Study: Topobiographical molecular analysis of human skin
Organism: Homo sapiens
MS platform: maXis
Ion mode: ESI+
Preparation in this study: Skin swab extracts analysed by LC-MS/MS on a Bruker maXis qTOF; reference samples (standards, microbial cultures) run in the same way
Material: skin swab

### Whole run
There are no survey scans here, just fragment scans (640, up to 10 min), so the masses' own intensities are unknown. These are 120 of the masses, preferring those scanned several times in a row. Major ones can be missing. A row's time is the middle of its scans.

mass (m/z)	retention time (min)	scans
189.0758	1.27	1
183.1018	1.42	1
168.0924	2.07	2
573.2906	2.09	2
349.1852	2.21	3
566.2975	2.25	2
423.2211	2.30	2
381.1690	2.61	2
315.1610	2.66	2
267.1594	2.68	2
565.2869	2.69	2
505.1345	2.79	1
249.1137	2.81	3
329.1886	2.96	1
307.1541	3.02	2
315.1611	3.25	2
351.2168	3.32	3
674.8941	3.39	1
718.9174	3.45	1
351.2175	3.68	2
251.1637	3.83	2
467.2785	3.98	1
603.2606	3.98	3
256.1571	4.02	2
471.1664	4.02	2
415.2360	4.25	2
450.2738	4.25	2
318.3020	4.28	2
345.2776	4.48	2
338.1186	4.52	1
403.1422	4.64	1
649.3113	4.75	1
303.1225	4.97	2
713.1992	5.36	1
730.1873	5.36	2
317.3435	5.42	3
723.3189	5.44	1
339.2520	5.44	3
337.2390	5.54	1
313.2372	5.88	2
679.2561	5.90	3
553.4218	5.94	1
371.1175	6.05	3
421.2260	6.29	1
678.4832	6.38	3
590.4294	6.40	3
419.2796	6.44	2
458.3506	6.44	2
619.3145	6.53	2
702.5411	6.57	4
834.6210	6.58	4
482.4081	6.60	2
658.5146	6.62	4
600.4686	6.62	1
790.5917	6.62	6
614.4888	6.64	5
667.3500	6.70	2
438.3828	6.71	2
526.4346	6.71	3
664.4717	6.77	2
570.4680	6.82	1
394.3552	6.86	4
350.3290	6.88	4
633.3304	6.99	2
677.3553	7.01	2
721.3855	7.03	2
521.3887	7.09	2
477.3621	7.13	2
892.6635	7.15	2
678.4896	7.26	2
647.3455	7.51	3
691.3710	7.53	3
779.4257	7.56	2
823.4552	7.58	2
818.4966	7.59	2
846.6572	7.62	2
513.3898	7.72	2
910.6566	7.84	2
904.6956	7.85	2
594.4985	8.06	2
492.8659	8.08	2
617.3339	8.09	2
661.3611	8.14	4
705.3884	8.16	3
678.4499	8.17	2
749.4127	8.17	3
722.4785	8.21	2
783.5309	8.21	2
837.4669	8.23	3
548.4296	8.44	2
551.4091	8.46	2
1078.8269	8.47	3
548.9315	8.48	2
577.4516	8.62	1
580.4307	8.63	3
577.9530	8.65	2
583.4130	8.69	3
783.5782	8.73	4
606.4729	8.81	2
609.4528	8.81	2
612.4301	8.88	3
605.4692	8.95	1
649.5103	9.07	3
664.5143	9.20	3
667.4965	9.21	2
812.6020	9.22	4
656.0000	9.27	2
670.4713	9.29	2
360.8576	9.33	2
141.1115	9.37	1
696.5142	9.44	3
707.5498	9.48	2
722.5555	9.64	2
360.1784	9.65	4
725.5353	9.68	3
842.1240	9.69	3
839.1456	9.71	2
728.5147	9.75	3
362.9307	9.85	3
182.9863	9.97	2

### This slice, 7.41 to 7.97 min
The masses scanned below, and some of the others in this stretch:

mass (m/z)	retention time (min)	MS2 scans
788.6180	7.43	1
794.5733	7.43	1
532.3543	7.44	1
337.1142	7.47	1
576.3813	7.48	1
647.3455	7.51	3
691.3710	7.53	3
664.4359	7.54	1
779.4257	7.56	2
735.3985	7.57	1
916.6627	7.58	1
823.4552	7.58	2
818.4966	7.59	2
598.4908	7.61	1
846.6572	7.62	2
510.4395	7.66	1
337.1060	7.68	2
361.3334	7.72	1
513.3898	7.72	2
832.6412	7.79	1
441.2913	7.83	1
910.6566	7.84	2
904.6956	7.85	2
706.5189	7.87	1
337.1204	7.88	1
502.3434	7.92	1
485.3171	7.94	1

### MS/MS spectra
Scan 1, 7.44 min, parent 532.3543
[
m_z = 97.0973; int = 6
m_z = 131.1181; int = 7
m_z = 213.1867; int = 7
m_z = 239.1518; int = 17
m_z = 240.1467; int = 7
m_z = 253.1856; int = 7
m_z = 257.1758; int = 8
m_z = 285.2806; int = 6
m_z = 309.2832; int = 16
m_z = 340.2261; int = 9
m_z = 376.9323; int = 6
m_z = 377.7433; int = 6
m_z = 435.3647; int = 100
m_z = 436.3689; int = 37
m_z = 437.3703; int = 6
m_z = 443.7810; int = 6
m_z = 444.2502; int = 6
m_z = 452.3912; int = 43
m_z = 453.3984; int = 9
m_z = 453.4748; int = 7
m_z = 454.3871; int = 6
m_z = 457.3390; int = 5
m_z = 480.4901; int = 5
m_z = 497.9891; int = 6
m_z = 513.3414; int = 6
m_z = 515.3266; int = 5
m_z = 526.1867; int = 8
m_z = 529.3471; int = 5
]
Ion formula probably C24H54NO9S+. A better scan would help confirm this. Estimated probability 0.72.
Peaks: 515.3266 C24H51O9S+ (loss of NH3); 435.3647 C24H51O6+ (loss of H3NO3S); 285.2806 C18H37O2+
Ranked candidates for C24H50O9S [M+NH4]+: 0.33 CCCCCCCCCCCCCCOCCOCCOCCOCCOCCOS(=O)(=O)O; 0.67 none of these

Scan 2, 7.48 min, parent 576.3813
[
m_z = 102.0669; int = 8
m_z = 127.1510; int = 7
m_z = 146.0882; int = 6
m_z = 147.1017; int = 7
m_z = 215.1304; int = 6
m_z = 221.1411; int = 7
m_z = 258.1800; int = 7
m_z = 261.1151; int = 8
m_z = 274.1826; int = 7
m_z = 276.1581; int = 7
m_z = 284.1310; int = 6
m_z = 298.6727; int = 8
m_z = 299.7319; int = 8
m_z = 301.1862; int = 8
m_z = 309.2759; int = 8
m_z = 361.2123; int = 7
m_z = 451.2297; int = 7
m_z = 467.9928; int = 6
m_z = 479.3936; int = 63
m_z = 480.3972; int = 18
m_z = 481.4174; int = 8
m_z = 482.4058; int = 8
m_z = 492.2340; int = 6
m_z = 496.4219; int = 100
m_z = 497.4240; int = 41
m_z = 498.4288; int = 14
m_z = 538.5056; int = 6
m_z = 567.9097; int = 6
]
Ion formula probably C26H58NO10S+.

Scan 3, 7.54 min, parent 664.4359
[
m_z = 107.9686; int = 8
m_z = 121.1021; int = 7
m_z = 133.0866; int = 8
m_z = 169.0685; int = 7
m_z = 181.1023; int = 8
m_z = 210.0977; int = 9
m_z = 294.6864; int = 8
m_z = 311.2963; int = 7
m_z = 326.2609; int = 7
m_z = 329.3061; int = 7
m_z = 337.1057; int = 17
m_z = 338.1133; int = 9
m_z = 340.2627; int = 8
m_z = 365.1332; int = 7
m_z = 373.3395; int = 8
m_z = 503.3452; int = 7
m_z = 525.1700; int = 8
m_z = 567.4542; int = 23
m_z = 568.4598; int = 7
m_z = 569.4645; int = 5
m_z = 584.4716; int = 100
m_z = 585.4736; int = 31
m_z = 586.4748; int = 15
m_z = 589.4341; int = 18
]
Ion formula probably C30H66NO12S+. Another ion of the same compound would help confirm this.

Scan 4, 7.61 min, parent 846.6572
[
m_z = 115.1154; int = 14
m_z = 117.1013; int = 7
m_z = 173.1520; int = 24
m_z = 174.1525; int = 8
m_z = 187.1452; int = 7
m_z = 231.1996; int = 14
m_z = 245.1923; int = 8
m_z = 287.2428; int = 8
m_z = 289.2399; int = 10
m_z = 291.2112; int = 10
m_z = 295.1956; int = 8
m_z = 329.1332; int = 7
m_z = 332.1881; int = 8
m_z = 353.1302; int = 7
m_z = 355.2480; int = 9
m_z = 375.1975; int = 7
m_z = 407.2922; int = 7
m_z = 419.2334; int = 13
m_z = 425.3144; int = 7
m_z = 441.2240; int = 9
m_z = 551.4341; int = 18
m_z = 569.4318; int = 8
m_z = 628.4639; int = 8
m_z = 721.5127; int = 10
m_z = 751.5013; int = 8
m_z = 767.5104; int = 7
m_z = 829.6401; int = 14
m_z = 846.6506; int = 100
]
Ion formula probably C43H92NO14+. A better scan would help confirm this.

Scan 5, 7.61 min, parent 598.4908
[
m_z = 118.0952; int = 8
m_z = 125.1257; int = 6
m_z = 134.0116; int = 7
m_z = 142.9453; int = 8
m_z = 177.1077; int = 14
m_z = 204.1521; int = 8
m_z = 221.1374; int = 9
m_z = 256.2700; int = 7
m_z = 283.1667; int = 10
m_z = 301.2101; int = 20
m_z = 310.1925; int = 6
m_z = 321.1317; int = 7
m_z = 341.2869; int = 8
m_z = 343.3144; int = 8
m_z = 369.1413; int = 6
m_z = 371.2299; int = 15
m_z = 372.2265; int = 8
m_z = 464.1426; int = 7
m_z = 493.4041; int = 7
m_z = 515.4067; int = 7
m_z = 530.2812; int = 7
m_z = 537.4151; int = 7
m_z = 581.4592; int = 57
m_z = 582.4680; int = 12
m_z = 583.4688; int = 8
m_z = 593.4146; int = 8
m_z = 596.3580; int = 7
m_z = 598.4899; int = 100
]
Ion formula probably C31H68NO9+. A better scan would help confirm this.

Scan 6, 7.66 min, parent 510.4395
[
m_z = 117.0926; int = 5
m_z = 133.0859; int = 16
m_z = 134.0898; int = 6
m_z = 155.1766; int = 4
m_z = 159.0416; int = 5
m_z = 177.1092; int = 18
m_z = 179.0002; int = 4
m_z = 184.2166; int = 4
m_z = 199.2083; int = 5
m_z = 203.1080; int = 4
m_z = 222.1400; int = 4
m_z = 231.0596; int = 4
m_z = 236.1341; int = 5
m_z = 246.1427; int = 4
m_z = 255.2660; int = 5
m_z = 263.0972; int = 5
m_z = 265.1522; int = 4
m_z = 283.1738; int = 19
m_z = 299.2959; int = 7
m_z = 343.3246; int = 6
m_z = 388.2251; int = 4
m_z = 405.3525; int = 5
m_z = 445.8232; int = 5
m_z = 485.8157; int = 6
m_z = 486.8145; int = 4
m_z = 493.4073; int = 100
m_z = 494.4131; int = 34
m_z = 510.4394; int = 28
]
[M+NH4]+ of C27H56O7; a weak lead is CCCCCCCCCCCCCCCOCCOCCOCCOCCOCCOCCO or something close to it. Estimated probability 0.54. Likely class: Organooxygen compounds. A better scan would help confirm this.
Peaks: 510.4394 C27H60NO7+ precursor; 493.4073 C27H57O7+ (loss of NH3); 405.3525 C23H49O5+ (loss of C4H11NO2); 283.1738 C12H27O7+; 255.2660 C17H35O+

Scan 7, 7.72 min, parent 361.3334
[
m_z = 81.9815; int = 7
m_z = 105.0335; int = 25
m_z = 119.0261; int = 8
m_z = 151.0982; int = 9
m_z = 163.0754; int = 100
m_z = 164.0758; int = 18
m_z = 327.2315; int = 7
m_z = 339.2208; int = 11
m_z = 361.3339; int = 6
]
Ion formula probably C21H45O4+. Another ion of the same compound would help confirm this.

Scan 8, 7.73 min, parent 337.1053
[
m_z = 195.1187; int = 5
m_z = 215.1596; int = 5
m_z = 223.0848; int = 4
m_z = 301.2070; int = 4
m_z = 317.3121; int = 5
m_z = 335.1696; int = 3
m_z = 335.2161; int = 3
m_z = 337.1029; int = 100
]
Composition C18H18NaO5+; not identified further. Another ion of the same compound would help confirm this.

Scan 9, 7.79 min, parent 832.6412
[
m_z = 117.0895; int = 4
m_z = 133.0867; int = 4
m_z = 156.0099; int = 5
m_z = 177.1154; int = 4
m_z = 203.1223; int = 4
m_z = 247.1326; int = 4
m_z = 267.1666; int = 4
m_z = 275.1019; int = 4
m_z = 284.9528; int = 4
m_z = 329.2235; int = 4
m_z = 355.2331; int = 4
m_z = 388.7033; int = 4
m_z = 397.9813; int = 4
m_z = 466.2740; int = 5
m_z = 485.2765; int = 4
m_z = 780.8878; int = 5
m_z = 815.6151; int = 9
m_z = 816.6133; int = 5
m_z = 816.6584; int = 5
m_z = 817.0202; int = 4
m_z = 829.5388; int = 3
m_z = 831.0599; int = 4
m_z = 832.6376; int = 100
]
Ion formula probably C42H90NO14+. A better scan would help confirm this.

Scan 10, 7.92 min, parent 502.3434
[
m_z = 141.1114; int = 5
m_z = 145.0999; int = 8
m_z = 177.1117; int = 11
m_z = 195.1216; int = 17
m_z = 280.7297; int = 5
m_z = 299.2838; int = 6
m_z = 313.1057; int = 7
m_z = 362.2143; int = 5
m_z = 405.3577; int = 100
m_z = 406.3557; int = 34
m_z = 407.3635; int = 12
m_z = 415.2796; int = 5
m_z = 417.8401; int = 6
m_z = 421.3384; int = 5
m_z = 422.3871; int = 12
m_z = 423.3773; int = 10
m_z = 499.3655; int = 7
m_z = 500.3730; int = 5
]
[M+NH4]+ of C23H48O8S; a weak lead is CCCCCCCCCCCCCCCOCCOCCOCCOCCOS(=O)(=O)O or something close to it. Estimated probability 0.52.
Peaks: 405.3577 C23H49O5+ (loss of H3NO3S); 195.1216 C8H19O5+; 177.1117 C8H17O4+; 145.0999 C11H13+

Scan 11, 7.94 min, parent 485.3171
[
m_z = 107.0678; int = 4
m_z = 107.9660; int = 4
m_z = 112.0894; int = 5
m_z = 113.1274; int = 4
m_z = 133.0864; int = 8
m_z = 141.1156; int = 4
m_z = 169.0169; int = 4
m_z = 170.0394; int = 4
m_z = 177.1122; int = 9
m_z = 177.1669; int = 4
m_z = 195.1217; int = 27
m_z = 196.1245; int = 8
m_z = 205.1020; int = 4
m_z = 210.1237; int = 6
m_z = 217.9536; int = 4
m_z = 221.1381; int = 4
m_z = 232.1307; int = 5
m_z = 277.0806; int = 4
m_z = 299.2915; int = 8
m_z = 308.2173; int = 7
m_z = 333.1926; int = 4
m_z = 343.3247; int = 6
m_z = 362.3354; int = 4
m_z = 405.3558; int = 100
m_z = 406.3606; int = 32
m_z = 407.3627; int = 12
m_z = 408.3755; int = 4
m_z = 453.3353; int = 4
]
Comes out with scan 10, and the two masses fit one molecule, C23H48O8S, as [M+NH4]+ there and [M+H]+ here. That would make the ion C23H49O8S+.
Peaks: 405.3558 C23H49O5+ (loss of SO3); 299.2915 C19H39O2+ (loss of C4H10O6S); 195.1217 C8H19O5+; 177.1122 C8H17O4+; 133.0864 C6H13O3+
Ranked candidates for C23H48O8S [M+H]+: 0.52 CCCCCCCCCCCCCCCOCCOCCOCCOCCOS(=O)(=O)O; 0.48 none of these

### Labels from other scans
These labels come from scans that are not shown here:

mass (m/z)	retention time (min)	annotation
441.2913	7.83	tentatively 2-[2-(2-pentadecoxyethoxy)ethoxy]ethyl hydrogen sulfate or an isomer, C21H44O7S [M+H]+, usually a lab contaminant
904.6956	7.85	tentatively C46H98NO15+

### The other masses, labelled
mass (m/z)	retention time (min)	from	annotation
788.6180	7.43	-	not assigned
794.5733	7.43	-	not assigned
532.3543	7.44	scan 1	tentatively C24H54NO9S+
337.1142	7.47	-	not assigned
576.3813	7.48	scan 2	tentatively C26H58NO10S+
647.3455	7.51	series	likely an ethoxylated polymer, in a series 44.026 Da apart in neutral mass
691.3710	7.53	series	likely an ethoxylated polymer, in a series 44.026 Da apart in neutral mass
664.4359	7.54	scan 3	tentatively C30H66NO12S+
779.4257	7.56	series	likely an ethoxylated polymer, in a series 44.026 Da apart in neutral mass
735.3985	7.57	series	likely an ethoxylated polymer, in a series 44.026 Da apart in neutral mass
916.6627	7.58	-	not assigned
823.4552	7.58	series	likely an ethoxylated polymer, in a series 44.026 Da apart in neutral mass
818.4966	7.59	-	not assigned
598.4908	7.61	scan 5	tentatively C31H68NO9+
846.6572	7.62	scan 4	tentatively C43H92NO14+
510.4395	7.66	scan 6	tentatively CCCCCCCCCCCCCCCOCCOCCOCCOCCOCCOCCO or an isomer, C27H56O7 [M+NH4]+, usually a lab contaminant
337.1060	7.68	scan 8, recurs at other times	probably C18H18NaO5+ (perhaps background, or a peak's tail)
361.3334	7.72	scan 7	tentatively C21H45O4+
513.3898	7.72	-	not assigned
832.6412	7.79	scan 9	tentatively C42H90NO14+
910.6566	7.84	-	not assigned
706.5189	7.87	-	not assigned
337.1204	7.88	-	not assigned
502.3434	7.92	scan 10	tentatively CCCCCCCCCCCCCCCOCCOCCOCCOCCOS(=O)(=O)O or an isomer, C23H48O8S [M+NH4]+, usually a lab contaminant
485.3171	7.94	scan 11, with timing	probably [M+H]+ of the molecule that gives 502.3434 (tentatively CCCCCCCCCCCCCCCOCCOCCOCCOCCOS(=O)(=O)O or an isomer), usually a lab contaminant

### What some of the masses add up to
- At 7.92 min, 2 masses probably come from one molecule, tentatively CCCCCCCCCCCCCCCOCCOCCOCCOCCOS(=O)(=O)O or an isomer (C23H48O8S), usually a lab contaminant: 502.3434 [M+NH4]+ and 485.3171 [M+H]+.